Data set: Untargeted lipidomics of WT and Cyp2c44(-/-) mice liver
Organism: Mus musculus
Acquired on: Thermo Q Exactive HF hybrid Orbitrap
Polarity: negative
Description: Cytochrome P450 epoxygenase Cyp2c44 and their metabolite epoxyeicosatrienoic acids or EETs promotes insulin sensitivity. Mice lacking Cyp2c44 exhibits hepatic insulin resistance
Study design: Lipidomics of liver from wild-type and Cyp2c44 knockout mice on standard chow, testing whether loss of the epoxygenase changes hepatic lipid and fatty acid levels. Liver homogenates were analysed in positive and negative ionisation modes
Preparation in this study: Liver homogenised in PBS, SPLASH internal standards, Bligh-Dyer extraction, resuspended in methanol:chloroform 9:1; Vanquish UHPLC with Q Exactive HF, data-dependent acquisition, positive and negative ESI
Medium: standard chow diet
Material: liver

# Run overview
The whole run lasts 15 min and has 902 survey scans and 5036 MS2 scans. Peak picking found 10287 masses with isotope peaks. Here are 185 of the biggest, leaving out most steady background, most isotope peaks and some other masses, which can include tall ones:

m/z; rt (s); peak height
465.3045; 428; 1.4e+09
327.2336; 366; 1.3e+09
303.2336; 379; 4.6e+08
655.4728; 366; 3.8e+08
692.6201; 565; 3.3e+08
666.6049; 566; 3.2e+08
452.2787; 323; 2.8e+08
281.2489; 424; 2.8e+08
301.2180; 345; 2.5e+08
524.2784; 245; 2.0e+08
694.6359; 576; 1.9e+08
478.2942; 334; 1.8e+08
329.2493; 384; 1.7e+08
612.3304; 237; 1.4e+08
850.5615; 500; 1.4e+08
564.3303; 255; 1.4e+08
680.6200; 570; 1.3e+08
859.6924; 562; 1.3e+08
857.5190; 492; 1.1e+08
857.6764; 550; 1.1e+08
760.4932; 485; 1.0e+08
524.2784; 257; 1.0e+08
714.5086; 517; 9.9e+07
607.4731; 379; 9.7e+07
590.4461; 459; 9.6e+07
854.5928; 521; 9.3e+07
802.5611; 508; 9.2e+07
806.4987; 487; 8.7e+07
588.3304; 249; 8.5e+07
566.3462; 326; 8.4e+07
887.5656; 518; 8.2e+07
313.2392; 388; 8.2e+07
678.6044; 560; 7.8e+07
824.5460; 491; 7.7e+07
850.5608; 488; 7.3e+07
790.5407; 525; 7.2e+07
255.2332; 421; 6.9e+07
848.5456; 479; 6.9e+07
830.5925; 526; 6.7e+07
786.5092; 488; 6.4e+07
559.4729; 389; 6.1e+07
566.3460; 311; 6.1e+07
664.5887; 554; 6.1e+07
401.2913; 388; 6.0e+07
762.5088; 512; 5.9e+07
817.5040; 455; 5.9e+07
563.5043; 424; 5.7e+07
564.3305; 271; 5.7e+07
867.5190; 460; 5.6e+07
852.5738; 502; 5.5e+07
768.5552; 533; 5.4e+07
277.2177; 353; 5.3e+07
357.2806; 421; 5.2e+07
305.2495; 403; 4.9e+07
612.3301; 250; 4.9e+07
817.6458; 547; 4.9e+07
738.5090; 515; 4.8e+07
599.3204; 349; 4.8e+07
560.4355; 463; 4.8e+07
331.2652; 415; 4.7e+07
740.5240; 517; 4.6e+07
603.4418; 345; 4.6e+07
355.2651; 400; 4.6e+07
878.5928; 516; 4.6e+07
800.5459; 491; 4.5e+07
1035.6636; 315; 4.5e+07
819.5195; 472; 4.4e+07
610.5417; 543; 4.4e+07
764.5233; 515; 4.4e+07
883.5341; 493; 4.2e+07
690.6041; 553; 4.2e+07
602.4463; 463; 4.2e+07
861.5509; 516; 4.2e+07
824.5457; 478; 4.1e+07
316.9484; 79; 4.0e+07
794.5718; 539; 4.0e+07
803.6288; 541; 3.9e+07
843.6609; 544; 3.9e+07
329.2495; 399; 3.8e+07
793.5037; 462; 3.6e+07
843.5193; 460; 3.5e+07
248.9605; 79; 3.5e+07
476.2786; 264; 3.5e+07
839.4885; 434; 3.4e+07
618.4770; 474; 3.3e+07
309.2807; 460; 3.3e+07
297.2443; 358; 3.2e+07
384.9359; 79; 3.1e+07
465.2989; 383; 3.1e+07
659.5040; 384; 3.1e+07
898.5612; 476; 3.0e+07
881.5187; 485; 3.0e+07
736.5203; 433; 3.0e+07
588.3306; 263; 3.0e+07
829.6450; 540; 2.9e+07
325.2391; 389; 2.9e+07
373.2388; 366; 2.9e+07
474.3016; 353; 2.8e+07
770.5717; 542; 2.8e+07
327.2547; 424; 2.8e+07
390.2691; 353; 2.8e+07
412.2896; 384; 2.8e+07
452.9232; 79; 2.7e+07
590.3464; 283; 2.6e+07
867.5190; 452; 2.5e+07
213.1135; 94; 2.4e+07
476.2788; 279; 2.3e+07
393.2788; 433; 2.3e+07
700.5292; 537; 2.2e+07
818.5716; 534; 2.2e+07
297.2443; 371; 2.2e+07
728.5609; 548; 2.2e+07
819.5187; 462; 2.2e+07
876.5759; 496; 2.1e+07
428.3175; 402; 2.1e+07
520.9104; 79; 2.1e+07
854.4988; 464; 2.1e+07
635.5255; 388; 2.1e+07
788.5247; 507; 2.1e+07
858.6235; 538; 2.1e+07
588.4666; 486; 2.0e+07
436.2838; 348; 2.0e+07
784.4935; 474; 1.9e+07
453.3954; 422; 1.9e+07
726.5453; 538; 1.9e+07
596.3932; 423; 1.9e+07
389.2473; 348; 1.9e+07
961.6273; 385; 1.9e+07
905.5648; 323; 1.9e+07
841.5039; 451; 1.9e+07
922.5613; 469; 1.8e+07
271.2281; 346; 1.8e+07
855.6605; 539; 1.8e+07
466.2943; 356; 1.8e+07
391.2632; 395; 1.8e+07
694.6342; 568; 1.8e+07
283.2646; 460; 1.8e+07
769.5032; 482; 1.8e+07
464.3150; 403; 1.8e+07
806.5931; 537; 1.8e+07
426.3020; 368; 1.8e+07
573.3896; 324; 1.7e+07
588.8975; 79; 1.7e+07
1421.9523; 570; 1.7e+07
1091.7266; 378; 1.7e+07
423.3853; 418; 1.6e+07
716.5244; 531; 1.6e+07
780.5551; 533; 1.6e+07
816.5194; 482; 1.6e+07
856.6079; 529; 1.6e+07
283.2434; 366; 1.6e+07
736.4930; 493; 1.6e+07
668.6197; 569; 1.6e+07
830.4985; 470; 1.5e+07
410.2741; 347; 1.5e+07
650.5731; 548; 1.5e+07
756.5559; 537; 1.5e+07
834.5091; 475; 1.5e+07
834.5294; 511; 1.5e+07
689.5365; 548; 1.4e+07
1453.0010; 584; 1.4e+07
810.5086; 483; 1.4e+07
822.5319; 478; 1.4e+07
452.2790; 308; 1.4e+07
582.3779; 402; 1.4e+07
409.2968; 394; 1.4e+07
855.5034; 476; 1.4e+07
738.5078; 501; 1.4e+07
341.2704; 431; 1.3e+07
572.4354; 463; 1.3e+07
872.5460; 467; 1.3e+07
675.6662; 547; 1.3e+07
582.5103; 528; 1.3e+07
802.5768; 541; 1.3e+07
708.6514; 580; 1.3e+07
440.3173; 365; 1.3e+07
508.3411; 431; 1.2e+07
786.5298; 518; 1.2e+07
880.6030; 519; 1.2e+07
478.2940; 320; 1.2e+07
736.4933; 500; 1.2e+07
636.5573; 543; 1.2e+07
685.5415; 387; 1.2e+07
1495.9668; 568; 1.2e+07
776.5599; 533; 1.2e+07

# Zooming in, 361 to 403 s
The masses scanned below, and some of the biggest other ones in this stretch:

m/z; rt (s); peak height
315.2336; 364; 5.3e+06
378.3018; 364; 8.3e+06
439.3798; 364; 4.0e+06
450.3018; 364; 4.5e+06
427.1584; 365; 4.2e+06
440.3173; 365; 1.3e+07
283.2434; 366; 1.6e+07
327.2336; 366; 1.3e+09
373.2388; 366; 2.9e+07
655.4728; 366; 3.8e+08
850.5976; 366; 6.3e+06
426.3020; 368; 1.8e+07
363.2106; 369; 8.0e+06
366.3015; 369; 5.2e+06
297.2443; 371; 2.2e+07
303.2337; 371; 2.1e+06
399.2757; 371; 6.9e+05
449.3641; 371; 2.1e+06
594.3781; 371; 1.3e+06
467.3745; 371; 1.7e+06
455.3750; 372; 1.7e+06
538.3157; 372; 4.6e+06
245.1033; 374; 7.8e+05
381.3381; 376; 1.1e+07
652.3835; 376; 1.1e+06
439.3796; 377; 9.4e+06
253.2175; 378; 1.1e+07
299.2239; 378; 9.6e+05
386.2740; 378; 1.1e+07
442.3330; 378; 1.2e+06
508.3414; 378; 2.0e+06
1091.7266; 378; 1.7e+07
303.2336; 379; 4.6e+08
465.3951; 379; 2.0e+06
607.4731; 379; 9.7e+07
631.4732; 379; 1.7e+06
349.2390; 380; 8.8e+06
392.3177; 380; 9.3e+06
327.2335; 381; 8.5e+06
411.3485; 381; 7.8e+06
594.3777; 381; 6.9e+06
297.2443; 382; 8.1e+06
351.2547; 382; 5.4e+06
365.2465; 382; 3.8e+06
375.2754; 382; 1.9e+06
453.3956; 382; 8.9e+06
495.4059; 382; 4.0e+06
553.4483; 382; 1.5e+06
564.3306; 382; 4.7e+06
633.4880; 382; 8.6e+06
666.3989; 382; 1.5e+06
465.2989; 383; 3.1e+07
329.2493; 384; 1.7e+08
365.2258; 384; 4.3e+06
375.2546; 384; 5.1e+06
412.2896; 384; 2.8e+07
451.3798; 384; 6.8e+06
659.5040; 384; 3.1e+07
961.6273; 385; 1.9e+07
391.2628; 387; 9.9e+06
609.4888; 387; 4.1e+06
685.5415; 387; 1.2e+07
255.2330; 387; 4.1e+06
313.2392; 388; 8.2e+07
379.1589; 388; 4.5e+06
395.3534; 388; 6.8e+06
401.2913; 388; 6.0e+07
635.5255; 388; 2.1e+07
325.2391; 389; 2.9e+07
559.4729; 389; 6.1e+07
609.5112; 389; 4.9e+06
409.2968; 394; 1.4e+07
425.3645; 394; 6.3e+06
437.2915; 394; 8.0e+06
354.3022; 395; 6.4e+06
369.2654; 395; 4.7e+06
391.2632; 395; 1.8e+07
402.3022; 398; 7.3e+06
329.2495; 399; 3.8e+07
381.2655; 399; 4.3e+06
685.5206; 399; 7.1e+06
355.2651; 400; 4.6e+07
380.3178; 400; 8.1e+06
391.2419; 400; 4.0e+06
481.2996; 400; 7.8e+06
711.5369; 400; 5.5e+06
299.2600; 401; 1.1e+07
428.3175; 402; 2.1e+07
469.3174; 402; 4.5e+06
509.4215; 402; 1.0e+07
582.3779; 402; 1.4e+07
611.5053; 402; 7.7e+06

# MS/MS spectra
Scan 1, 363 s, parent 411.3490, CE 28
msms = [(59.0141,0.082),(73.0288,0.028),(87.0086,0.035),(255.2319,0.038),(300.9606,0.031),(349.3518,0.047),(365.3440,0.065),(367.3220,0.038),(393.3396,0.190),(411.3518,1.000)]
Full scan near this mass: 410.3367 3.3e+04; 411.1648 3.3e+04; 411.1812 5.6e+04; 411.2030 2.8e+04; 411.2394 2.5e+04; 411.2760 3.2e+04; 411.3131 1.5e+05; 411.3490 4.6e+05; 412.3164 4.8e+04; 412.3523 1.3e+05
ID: Precursor loses H2O to 393.3396, CH2O2 to 365.3440. Ranked ion formulas (unconfirmed): C25H47O4- 0.97. If C25H47O4-: fragment formulas: 393.3396 C25H45O3-, 367.3220 C23H43O3-, 365.3440 C24H45O2-, 87.0086 C3H3O3-, 73.0288 C3H5O2-, 59.0141 C2H3O2-. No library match.

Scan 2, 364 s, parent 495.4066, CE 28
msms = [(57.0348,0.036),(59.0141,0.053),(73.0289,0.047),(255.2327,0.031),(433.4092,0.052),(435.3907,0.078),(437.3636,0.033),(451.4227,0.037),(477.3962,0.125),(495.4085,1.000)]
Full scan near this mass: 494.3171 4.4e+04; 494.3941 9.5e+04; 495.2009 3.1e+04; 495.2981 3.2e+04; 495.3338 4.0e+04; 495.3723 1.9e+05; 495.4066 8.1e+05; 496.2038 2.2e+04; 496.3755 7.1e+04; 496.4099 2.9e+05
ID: Ion formula C30H55O5-; adduct and structure open.
Annotated peaks: m/z 57.0348 C3H5O-; m/z 59.0141 C2H3O2-; m/z 73.0289 C3H5O2-; m/z 255.2327 C16H31O2-; m/z 437.3636 C27H49O4- loss of C3H6O; m/z 477.3962 C30H53O4- loss of H2O; m/z 495.4085 precursor

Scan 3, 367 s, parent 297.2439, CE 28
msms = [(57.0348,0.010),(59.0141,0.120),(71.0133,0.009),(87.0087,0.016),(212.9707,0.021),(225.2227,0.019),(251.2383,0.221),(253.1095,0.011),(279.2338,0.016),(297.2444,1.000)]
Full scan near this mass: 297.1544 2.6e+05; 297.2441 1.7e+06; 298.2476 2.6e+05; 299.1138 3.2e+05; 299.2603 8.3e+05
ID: Ion formula C18H33O3-; adduct and structure open.
Annotated peaks: m/z 57.0348 C3H5O-; m/z 59.0141 C2H3O2-; m/z 71.0133 C3H3O2-; m/z 87.0087 C3H3O3-; m/z 225.2227 C15H29O- loss of C3H4O2; m/z 251.2383 C17H31O- loss of CH2O2; m/z 279.2338 C18H31O2- loss of H2O; m/z 297.2444 precursor

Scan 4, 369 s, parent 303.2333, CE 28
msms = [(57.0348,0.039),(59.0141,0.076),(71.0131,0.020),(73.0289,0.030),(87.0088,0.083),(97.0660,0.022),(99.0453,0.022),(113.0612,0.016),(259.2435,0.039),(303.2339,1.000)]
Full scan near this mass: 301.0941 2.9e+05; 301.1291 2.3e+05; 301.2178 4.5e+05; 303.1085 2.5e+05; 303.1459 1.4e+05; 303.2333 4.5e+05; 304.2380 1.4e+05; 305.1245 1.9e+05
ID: Ion formula C20H31O2-; adduct and structure open.
Annotated peaks: m/z 57.0348 C3H5O-; m/z 59.0141 C2H3O2-; m/z 71.0131 C3H3O2-; m/z 73.0289 C3H5O2-; m/z 97.0660 C6H9O-; m/z 99.0453 C5H7O2-; m/z 113.0612 C6H9O2- loss of C14H22; m/z 259.2435 C19H31- loss of CO2; m/z 303.2339 precursor

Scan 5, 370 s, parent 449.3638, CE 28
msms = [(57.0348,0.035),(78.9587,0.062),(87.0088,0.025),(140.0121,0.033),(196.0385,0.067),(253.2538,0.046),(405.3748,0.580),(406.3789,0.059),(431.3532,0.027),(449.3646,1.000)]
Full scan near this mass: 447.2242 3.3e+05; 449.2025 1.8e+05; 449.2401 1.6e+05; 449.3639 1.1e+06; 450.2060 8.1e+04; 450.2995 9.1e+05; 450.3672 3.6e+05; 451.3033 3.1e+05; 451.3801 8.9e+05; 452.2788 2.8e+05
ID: Ion formula C28H49O4-; adduct and structure open.
Annotated peaks: m/z 57.0348 C3H5O-; m/z 87.0088 C3H3O3-; m/z 253.2538 C17H33O- loss of C11H16O3; m/z 405.3748 C27H49O2- loss of CO2; m/z 431.3532 C28H47O3- loss of H2O; m/z 449.3646 precursor

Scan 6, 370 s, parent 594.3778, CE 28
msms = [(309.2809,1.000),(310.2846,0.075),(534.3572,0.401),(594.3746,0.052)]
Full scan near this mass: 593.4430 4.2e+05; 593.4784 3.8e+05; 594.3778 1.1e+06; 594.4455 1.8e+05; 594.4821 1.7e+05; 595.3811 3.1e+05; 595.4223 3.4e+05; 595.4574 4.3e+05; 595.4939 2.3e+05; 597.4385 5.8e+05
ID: [M+HCOO]- of LPC 20:1, C28H56NO7P (rule-based lipid annotation).
Annotated peaks: m/z 309.2809 C20H37O2-; m/z 534.3572 C27H53NO7P- loss of C2H4O2; m/z 594.3746 precursor

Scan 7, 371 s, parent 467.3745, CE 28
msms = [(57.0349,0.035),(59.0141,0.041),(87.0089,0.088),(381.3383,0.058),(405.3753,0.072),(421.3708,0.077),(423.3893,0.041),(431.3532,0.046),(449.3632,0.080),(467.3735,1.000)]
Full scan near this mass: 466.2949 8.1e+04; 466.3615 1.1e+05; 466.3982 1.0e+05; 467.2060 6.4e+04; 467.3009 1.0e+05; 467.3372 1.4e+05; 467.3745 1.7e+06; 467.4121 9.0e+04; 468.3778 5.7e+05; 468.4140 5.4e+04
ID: Ion formula C28H51O5-; adduct and structure open.
Annotated peaks: m/z 57.0349 C3H5O-; m/z 59.0141 C2H3O2-; m/z 87.0089 C3H3O3-; m/z 381.3383 C24H45O3- loss of C4H6O2; m/z 405.3753 C27H49O2- loss of CH2O3; m/z 421.3708 C27H49O3- loss of CH2O2; m/z 431.3532 C28H47O3- loss of 2 H2O; m/z 449.3632 C28H49O4- loss of H2O; m/z 467.3735 precursor

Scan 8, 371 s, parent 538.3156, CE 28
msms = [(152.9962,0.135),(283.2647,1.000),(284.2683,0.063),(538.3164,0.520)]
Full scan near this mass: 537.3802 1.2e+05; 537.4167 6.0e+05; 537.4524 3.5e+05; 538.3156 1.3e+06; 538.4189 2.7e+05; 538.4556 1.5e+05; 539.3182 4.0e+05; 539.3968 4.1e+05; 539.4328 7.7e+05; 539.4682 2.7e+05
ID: Ion formula C25H49NO9P-; adduct and structure open. Likely class: Glycerophospholipids.
Annotated peaks: m/z 152.9962 C3H6O5P-; m/z 283.2647 C18H35O2-; m/z 538.3164 precursor

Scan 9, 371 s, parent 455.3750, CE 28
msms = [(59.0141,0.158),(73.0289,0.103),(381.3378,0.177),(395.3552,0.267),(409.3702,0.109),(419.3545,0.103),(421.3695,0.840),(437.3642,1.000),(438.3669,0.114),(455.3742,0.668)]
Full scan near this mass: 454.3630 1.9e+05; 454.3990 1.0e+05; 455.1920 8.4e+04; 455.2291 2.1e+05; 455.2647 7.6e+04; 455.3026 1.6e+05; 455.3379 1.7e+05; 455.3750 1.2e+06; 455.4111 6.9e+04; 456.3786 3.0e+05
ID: Ion formula C27H51O5-; adduct and structure open.
Annotated peaks: m/z 59.0141 C2H3O2-; m/z 73.0289 C3H5O2-; m/z 381.3378 C24H45O3- loss of C3H6O2; m/z 395.3552 C25H47O3- loss of C2H4O2; m/z 409.3702 C26H49O3- loss of CH2O2; m/z 419.3545 C27H47O3- loss of 2 H2O; m/z 437.3642 C27H49O4- loss of H2O; m/z 455.3742 precursor

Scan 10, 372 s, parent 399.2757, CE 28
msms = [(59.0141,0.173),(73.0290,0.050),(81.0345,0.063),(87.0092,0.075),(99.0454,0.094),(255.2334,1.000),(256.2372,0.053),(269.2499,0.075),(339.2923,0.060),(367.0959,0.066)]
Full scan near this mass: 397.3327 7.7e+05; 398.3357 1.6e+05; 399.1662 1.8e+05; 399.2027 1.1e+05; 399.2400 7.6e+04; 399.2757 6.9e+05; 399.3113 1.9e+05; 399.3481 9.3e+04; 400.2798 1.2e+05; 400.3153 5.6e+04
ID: Ion formula C22H39O6-; adduct and structure open.
Annotated peaks: m/z 59.0141 C2H3O2-; m/z 73.0290 C3H5O2-; m/z 81.0345 C5H5O-; m/z 87.0092 C3H3O3-; m/z 99.0454 C5H7O2-; m/z 255.2334 C16H31O2- loss of C6H8O4; m/z 269.2499 C17H33O2- loss of C5H6O4

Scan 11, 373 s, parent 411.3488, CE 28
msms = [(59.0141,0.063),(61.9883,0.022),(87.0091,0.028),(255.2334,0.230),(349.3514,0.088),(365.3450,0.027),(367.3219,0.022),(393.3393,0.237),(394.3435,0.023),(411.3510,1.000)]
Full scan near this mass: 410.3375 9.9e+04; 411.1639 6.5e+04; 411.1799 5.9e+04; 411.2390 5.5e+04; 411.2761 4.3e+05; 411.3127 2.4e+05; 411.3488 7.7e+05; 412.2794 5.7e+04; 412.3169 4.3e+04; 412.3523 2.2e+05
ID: Ion formula C25H47O4-; adduct and structure open.
Annotated peaks: m/z 59.0141 C2H3O2-; m/z 87.0091 C3H3O3-; m/z 255.2334 C16H31O2- loss of C9H16O2; m/z 367.3219 C23H43O3- loss of C2H4O; m/z 393.3393 C25H45O3- loss of H2O; m/z 411.3510 precursor

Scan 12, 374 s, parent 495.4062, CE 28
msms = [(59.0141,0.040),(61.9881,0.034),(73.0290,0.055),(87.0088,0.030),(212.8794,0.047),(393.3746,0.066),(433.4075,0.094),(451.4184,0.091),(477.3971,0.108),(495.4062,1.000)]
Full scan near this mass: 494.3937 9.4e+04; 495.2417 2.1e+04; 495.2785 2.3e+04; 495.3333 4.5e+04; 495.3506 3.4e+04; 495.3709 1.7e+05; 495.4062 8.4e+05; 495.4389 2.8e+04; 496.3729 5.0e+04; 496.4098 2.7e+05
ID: Ion formula C30H55O5-; adduct and structure open.
Annotated peaks: m/z 59.0141 C2H3O2-; m/z 73.0290 C3H5O2-; m/z 87.0088 C3H3O3-; m/z 393.3746 C26H49O2- loss of C4H6O3; m/z 433.4075 C29H53O2- loss of CH2O3; m/z 477.3971 C30H53O4- loss of H2O; m/z 495.4062 precursor

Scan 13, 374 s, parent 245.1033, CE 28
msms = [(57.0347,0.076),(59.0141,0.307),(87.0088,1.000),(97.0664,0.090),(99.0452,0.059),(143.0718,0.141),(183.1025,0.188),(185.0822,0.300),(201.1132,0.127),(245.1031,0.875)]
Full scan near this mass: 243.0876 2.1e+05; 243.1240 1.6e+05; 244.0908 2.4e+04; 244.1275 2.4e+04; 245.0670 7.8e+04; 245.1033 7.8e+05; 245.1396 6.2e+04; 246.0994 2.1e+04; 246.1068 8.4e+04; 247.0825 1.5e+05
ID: Ion formula C11H17O6-; adduct and structure open.
Annotated peaks: m/z 57.0347 C3H5O- loss of C8H12O5; m/z 59.0141 C2H3O2- loss of C9H14O4; m/z 87.0088 C3H3O3- loss of C8H14O3; m/z 97.0664 C6H9O- loss of C5H8O5; m/z 99.0452 C5H7O2- loss of C6H10O4; m/z 143.0718 C7H11O3- loss of C4H6O3; m/z 183.1025 C10H15O3- loss of CH2O3; m/z 185.0822 C9H13O4- loss of C2H4O2; m/z 201.1132 C10H17O4- loss of CO2; m/z 245.1031 precursor

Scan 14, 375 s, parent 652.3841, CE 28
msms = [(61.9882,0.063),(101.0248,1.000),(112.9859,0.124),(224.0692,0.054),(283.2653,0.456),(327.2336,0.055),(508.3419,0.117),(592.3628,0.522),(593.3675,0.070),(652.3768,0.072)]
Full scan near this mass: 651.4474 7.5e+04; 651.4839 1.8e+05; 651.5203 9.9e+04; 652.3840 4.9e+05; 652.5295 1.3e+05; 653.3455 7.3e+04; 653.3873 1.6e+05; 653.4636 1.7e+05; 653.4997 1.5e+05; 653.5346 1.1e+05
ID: Tentatively the lipid PC 22:1;O (C30H58NO9P, [M+HCOO]-).
Annotated peaks: m/z 101.0248 C4H5O3-; m/z 224.0692 C7H15NO5P-; m/z 283.2653 C18H35O2-; m/z 327.2336 C22H31O2-; m/z 508.3419 C25H51NO7P- loss of C6H8O4; m/z 592.3628 C29H55NO9P- loss of C2H4O2; m/z 652.3768 precursor

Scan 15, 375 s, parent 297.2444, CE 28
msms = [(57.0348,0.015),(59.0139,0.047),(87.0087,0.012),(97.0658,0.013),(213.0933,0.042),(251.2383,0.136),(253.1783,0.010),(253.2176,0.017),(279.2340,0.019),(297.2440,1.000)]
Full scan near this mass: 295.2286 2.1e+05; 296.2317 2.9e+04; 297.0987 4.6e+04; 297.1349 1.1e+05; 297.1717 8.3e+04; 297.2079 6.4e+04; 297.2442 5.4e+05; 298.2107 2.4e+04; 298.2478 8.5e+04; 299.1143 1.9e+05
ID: Ion formula C18H33O3-; adduct and structure open. Possibly formed in the source.
Annotated peaks: m/z 57.0348 C3H5O-; m/z 59.0139 C2H3O2-; m/z 87.0087 C3H3O3-; m/z 97.0658 C6H9O-; m/z 251.2383 C17H31O- loss of CH2O2; m/z 253.2176 C16H29O2- loss of C2H4O; m/z 279.2340 C18H31O2- loss of H2O; m/z 297.2440 precursor

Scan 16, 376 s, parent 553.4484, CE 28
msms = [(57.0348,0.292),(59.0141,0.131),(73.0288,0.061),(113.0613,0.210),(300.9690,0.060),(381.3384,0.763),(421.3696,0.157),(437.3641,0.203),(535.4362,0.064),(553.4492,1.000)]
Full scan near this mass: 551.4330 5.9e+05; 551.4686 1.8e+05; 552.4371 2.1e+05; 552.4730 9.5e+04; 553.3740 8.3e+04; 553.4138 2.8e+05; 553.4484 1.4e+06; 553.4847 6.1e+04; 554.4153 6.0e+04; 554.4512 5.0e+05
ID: C33H61O6-; most likely C33H62O6 as [M-H]-. No structure assigned.
Annotated peaks: m/z 57.0348 C3H5O-; m/z 59.0141 C2H3O2-; m/z 73.0288 C3H5O2-; m/z 113.0613 C6H9O2-; m/z 381.3384 C24H45O3- loss of C9H16O3; m/z 421.3696 C27H49O3- loss of C6H12O3; m/z 437.3641 C27H49O4- loss of C6H12O2; m/z 535.4362 C33H59O5- loss of H2O; m/z 553.4492 precursor

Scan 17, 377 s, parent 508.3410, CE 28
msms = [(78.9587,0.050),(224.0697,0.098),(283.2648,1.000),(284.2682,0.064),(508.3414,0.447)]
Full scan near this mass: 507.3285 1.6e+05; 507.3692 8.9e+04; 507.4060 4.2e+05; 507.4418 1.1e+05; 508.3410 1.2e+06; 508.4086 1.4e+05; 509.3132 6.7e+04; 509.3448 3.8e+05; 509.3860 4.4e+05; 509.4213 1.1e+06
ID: Ion formula C25H51NO7P-; adduct and structure open.
Annotated peaks: m/z 78.9587 O3P-; m/z 224.0697 C7H15NO5P-; m/z 283.2648 C18H35O2-; m/z 508.3414 precursor

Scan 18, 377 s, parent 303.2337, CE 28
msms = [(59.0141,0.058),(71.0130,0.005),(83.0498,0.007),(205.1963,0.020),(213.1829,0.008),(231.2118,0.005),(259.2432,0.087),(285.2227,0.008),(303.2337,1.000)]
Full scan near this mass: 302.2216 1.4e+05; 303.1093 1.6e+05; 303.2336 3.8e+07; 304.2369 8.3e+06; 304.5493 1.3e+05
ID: C20H32O2, seen as [M-H]-: FA 20:4.
Annotated peaks: m/z 59.0141 C2H3O2-; m/z 71.0130 C3H3O2-; m/z 83.0498 C5H7O-; m/z 205.1963 C15H25- loss of C5H6O2; m/z 231.2118 C17H27- loss of C3H4O2; m/z 259.2432 C19H31- loss of CO2; m/z 285.2227 C20H29O- loss of H2O; m/z 303.2337 precursor

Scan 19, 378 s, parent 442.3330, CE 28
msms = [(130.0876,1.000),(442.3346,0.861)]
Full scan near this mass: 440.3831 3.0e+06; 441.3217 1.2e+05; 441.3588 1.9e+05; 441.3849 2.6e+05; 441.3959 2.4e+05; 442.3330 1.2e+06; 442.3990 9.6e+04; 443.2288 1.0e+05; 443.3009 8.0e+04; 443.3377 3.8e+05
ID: C28H44NO3-; most likely C28H45NO3 as [M-H]-. No structure assigned.
Annotated peaks: m/z 130.0876 C6H12NO2-; m/z 442.3346 precursor

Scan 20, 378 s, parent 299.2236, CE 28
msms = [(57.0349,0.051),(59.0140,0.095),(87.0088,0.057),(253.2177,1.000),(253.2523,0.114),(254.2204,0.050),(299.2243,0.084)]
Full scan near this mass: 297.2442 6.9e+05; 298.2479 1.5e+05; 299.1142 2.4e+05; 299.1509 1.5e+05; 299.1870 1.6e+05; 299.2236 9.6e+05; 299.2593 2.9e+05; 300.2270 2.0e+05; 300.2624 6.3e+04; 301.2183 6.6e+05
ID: Ion formula C17H31O4-; adduct and structure open.
Annotated peaks: m/z 57.0349 C3H5O-; m/z 59.0140 C2H3O2-; m/z 87.0088 C3H3O3-; m/z 253.2177 C16H29O2- loss of CH2O2; m/z 299.2243 precursor

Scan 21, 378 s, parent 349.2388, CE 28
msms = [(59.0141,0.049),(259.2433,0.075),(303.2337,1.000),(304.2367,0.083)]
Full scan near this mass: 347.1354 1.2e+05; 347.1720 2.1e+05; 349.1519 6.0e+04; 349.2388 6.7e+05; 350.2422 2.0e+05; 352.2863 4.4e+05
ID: Ion formula C21H33O4-; adduct and structure open.
Annotated peaks: m/z 59.0141 C2H3O2-; m/z 259.2433 C19H31- loss of C2H2O4; m/z 303.2337 C20H31O2- loss of CH2O2

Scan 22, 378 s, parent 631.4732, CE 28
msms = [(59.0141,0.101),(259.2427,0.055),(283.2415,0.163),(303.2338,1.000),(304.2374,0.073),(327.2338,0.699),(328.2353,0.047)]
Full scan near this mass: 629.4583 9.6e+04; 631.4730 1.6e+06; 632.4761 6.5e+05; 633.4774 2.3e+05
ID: Ion formula C42H63O4-; adduct and structure open.
Annotated peaks: m/z 59.0141 C2H3O2-; m/z 259.2427 C19H31-; m/z 303.2338 C20H31O2-; m/z 327.2338 C22H31O2-

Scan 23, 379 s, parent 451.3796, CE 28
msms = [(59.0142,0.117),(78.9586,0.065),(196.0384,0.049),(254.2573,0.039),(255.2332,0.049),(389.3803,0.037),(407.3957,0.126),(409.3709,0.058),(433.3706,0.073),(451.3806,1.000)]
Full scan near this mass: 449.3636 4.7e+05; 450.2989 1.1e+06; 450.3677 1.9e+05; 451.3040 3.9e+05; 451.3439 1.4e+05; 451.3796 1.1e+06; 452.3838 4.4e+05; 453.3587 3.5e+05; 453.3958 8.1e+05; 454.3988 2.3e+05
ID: C28H51O4-; most likely C28H52O4 as [M-H]-. No structure assigned.
Annotated peaks: m/z 59.0142 C2H3O2-; m/z 255.2332 C16H31O2- loss of C12H20O2; m/z 389.3803 C27H49O- loss of CH2O3; m/z 409.3709 C26H49O3- loss of C2H2O; m/z 433.3706 C28H49O3- loss of H2O; m/z 451.3806 precursor

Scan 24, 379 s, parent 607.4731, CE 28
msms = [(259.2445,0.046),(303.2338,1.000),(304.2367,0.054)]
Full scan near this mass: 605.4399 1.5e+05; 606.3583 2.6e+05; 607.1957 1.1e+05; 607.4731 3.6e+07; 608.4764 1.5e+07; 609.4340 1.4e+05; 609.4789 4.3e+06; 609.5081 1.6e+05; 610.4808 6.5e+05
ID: Comes out with scan 18, and together they fit one molecule, C20H32O2, as [M-H]- there and [2M-H]- here. The ion is then C40H63O4-.
Annotated peaks: m/z 259.2445 C19H31-; m/z 303.2338 C20H31O2-

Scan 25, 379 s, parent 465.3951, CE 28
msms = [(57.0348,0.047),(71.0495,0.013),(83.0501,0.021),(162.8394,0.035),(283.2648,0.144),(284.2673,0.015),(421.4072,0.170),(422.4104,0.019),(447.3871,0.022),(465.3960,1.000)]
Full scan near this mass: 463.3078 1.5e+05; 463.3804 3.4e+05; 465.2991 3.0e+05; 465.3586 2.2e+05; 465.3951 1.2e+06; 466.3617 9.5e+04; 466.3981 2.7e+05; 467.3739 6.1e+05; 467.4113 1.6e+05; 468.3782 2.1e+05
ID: C29H53O4-; most likely C29H54O4 as [M-H]-. No structure assigned.
Annotated peaks: m/z 57.0348 C3H5O-; m/z 71.0495 C4H7O-; m/z 83.0501 C5H7O-; m/z 283.2648 C18H35O2- loss of C11H18O2; m/z 421.4072 C28H53O2- loss of CO2; m/z 465.3960 precursor

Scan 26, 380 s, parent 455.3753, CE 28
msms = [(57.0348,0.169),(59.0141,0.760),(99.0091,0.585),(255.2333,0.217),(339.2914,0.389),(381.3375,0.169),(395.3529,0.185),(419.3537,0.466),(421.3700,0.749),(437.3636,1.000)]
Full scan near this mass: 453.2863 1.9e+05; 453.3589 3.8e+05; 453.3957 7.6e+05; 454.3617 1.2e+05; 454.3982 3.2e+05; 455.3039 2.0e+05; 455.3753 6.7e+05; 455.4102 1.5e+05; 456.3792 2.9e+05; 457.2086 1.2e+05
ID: Ion formula C27H51O5-; adduct and structure open.
Annotated peaks: m/z 57.0348 C3H5O-; m/z 59.0141 C2H3O2-; m/z 99.0091 C4H3O3-; m/z 255.2333 C16H31O2-; m/z 339.2914 C21H39O3- loss of C6H12O2; m/z 381.3375 C24H45O3- loss of C3H6O2; m/z 395.3529 C25H47O3- loss of C2H4O2; m/z 419.3537 C27H47O3- loss of 2 H2O; m/z 437.3636 C27H49O4- loss of H2O

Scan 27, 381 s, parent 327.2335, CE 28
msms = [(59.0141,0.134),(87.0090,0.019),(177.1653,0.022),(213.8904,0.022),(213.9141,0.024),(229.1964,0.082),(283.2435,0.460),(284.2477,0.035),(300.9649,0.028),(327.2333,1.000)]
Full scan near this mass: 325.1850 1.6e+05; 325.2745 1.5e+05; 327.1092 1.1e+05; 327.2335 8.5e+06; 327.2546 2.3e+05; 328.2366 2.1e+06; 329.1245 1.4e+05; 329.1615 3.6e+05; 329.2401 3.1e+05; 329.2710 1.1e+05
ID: C22H31O2-; most likely C22H32O2 as [M-H]-. No structure assigned.
Annotated peaks: m/z 59.0141 C2H3O2-; m/z 177.1653 C13H21- loss of C9H10O2; m/z 229.1964 C17H25- loss of C5H6O2; m/z 283.2435 C21H31- loss of CO2; m/z 327.2333 precursor

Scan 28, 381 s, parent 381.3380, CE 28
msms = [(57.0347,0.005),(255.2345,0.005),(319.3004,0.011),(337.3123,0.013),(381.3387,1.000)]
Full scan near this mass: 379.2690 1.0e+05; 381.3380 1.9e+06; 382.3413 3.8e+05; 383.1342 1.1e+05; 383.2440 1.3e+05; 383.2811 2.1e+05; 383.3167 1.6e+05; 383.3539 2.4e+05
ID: Ion formula C24H45O3-; adduct and structure open.
Annotated peaks: m/z 57.0347 C3H5O-; m/z 255.2345 C16H31O2- loss of C8H14O; m/z 319.3004 C22H39O- loss of C2H6O2; m/z 337.3123 C22H41O2- loss of C2H4O; m/z 381.3387 precursor
Candidates for C24H46O3 [M-H]-, with the chance of each: 2-methoxytricos-16-enoic acid, CCCCCCC=CCCCCCCCCCCCCCC(OC)C(=O)O (0.07); 1-oxooctan-2-yl hexadecanoate, CCCCCCCCCCCCCCCC(=O)OC(C=O)CCCCCC (0.03); other (0.90)

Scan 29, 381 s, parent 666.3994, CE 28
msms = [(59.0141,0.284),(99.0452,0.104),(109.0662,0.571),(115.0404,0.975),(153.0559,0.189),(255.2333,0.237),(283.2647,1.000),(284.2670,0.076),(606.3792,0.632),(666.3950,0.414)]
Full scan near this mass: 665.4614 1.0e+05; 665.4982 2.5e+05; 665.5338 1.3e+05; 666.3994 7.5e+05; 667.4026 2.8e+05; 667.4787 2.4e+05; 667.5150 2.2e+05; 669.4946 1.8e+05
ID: Ion formula C32H61NO11P-; adduct and structure open.
Annotated peaks: m/z 59.0141 C2H3O2-; m/z 99.0452 C5H7O2-; m/z 109.0662 C7H9O-; m/z 115.0404 C5H7O3-; m/z 153.0559 C8H9O3-; m/z 255.2333 C16H31O2-; m/z 283.2647 C18H35O2-; m/z 606.3792 C30H57NO9P- loss of C2H4O2; m/z 666.3950 precursor

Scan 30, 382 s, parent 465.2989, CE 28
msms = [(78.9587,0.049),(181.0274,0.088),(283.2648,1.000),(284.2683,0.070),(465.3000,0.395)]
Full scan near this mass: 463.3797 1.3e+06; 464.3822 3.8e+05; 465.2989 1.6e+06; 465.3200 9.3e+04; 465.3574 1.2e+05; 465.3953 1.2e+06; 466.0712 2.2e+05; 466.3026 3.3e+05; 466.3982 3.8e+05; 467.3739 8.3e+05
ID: C23H46O7P-; most likely C23H47O7P as [M-H]-. No structure assigned.
Annotated peaks: m/z 78.9587 O3P-; m/z 181.0274 C5H10O5P-; m/z 283.2648 C18H35O2- loss of C5H11O5P; m/z 465.3000 precursor
Candidates for C23H47O7P [M-H]-, with the chance of each: CCCCCCCCCCCCCCCCCC(=O)OCC(O)COP(=O)(O)OCC (in silico) (0.17); other (0.83)

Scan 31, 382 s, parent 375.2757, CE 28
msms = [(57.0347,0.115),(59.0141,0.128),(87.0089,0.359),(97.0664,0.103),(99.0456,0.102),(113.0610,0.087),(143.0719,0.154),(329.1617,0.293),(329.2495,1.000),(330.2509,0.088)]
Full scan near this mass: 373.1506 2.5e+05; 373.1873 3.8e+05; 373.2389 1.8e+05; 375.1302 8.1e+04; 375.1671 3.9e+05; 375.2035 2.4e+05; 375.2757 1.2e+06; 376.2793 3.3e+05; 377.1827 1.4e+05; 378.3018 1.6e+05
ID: C20H39O6-; most likely C19H38O4 as [M+HCOO]-. No structure assigned. Much of the strong signal is not assigned to this ion.

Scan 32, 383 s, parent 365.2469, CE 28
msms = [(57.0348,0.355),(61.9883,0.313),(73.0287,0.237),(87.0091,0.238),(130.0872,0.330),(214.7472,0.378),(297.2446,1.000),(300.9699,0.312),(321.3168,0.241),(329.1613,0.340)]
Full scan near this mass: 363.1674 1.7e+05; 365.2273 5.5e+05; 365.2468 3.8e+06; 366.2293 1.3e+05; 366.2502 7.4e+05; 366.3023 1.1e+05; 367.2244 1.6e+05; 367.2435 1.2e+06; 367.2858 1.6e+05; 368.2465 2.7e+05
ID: Appears at about the same time as scan 31, and together they fit one molecule, C19H38O4, as [M+HCOO]- there and [M+Cl]- here. From this scan alone: Low-mass fragments fit 87.0091 C3H3O3-, 57.0348 C3H5O-. No confident formula. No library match.

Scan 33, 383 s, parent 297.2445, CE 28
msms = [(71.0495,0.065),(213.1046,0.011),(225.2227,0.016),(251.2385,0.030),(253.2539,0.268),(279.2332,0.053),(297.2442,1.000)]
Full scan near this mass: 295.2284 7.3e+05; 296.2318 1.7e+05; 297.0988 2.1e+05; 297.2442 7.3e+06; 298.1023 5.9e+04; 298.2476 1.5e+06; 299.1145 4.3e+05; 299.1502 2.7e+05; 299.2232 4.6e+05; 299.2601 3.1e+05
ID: Ion formula C18H33O3-; adduct and structure open. Possibly formed in the source.
Annotated peaks: m/z 71.0495 C4H7O-; m/z 225.2227 C15H29O- loss of C3H4O2; m/z 251.2385 C17H31O- loss of CH2O2; m/z 253.2539 C17H33O- loss of CO2; m/z 279.2332 C18H31O2- loss of H2O; m/z 297.2442 precursor

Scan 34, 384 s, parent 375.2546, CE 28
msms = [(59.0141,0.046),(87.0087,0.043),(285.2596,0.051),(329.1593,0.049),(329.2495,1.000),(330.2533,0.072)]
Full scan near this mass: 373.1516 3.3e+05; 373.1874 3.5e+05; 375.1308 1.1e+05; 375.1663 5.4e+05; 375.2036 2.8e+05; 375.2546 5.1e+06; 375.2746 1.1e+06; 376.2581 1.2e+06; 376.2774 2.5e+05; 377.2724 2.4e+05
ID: Ion formula C23H35O4-; adduct and structure open.
Annotated peaks: m/z 59.0141 C2H3O2-; m/z 87.0087 C3H3O3-; m/z 285.2596 C21H33- loss of C2H2O4; m/z 329.2495 C22H33O2- loss of CH2O2

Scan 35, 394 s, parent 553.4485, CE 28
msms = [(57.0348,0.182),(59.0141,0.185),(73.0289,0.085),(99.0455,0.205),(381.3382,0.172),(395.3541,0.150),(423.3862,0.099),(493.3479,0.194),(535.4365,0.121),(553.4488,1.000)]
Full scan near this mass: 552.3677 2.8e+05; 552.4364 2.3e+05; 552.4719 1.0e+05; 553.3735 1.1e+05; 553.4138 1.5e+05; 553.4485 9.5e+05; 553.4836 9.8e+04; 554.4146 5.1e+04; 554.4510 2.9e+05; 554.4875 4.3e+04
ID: Best ion formula, uncertain: C33H61O6-.
Annotated peaks: m/z 57.0348 C3H5O-; m/z 59.0141 C2H3O2-; m/z 73.0289 C3H5O2-; m/z 99.0455 C5H7O2-; m/z 381.3382 C24H45O3- loss of C9H16O3; m/z 395.3541 C25H47O3- loss of C8H14O3; m/z 423.3862 C27H51O3- loss of C6H10O3; m/z 535.4365 C33H59O5- loss of H2O; m/z 553.4488 precursor

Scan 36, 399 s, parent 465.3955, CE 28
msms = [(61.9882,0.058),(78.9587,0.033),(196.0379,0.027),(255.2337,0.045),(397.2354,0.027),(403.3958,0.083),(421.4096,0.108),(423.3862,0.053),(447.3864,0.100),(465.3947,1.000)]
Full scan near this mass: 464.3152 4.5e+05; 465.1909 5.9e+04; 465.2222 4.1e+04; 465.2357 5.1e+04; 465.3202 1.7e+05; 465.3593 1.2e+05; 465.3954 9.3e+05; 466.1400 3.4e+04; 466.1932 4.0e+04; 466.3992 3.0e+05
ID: Ion formula C29H53O4-; adduct and structure open.
Annotated peaks: m/z 255.2337 C16H31O2-; m/z 403.3958 C28H51O- loss of CH2O3; m/z 423.3862 C27H51O3- loss of C2H2O; m/z 447.3864 C29H51O3- loss of H2O; m/z 465.3947 precursor

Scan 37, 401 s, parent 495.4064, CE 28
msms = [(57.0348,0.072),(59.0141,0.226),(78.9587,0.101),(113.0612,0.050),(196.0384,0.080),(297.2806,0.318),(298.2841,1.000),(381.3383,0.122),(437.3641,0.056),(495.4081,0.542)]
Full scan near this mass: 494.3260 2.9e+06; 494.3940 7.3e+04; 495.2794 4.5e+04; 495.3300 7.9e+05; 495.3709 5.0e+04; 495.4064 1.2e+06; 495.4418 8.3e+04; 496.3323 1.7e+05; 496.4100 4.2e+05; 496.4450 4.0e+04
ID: Best ion formula, uncertain: C30H55O5-.

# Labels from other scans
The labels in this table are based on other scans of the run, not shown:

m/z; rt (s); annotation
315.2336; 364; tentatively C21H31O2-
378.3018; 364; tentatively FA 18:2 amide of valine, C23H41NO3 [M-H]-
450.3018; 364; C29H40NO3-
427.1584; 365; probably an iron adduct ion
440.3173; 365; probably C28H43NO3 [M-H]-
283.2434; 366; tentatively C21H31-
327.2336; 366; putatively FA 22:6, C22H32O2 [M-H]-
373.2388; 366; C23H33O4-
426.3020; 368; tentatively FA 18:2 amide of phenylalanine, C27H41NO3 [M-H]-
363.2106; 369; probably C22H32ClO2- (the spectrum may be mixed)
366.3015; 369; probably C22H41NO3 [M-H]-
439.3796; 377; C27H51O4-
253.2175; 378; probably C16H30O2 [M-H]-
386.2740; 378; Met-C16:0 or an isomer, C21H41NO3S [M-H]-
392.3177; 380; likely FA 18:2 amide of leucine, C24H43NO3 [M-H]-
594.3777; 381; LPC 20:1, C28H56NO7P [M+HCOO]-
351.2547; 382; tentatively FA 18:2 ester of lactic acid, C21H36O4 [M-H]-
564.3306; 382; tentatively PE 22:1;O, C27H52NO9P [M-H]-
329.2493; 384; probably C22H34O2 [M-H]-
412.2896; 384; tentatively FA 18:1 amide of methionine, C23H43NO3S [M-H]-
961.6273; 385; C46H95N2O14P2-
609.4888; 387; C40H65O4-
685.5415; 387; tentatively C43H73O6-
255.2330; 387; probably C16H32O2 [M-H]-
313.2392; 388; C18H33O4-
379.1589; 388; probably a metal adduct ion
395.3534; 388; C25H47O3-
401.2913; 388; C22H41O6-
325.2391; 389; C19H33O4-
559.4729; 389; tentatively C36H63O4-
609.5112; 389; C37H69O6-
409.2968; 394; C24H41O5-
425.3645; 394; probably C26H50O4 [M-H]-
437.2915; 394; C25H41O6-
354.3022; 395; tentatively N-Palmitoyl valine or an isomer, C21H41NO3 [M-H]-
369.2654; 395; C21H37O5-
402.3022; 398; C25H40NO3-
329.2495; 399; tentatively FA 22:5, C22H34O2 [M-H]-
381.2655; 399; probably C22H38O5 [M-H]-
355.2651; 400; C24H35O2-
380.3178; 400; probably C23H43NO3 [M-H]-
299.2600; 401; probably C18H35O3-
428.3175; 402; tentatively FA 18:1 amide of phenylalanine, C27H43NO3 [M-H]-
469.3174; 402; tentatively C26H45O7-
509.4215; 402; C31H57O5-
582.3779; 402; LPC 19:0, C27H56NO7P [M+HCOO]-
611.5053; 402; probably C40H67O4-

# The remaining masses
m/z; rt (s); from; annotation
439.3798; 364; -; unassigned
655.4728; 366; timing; probably [2M-H]- of the molecule that gives 327.2336 (putatively FA 22:6)
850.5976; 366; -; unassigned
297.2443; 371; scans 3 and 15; C18H33O3-
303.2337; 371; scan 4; C20H31O2-
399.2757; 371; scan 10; C22H39O6-
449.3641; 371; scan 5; C28H49O4-
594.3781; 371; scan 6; LPC 20:1, C28H56NO7P [M+HCOO]-
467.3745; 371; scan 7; C28H51O5-
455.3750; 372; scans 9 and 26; C27H51O5-
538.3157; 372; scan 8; C25H49NO9P-
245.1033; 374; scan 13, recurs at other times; C11H17O6- (perhaps background, or a peak's tail)
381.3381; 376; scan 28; C24H45O3-
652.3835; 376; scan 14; tentatively PC 22:1;O, C30H58NO9P [M+HCOO]-
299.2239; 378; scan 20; C17H31O4-
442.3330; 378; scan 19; probably C28H45NO3 [M-H]-
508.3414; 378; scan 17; C25H51NO7P-
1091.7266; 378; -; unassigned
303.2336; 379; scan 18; putatively FA 20:4, C20H32O2 [M-H]-
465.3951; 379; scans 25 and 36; probably C29H54O4 [M-H]-
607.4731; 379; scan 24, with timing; probably [2M-H]- of the molecule that gives 303.2336 (putatively FA 20:4)
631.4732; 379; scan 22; C42H63O4-
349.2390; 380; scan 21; C21H33O4-
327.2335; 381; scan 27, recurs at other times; probably C22H32O2 [M-H]- (perhaps background, or a peak's tail)
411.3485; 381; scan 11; C25H47O4-
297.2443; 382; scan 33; C18H33O3-
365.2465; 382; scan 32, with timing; probably [M+Cl]- of the molecule that gives 375.2754 (C19H38O4)
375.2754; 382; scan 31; probably C19H38O4 [M+HCOO]- (the spectrum may be mixed)
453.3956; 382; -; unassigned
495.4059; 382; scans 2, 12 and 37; C30H55O5-
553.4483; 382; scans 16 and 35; probably C33H62O6 [M-H]-
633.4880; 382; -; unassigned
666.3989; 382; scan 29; C32H61NO11P-
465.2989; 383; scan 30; probably C23H47O7P [M-H]-
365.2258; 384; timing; probably [M+Cl]- of the molecule that gives 329.2493 (C22H34O2)
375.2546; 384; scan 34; C23H35O4-
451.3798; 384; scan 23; probably C28H52O4 [M-H]-
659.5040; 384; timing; probably [2M-H]- of the molecule that gives 329.2493 (C22H34O2)
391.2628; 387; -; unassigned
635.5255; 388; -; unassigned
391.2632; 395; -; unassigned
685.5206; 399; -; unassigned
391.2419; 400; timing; probably [M+Cl]- of the molecule that gives 355.2651 (C24H36O2)
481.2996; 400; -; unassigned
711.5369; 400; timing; probably [2M-H]- of the molecule that gives 355.2651 (C24H36O2)

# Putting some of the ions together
- At 366 s, 2 masses probably come from one molecule, putatively FA 22:6 (C22H32O2): 327.2336 [M-H]- and 655.4728 [2M-H]-.
- At 379 s, 2 masses probably come from one molecule, putatively FA 20:4 (C20H32O2): 303.2336 [M-H]- and 607.4731 [2M-H]-.
- At 382 s, 2 masses probably come from one molecule, C19H38O4: 375.2754 [M+HCOO]- and 365.2465 [M+Cl]-.
- At 384 s, 3 masses probably come from one molecule, C22H34O2: 329.2493 [M-H]-, 365.2258 [M+Cl]- and 659.5040 [2M-H]-.
- At 400 s, 3 masses probably come from one molecule, C24H36O2: 355.2651 [M-H]-, 391.2419 [M+Cl]- and 711.5369 [2M-H]-.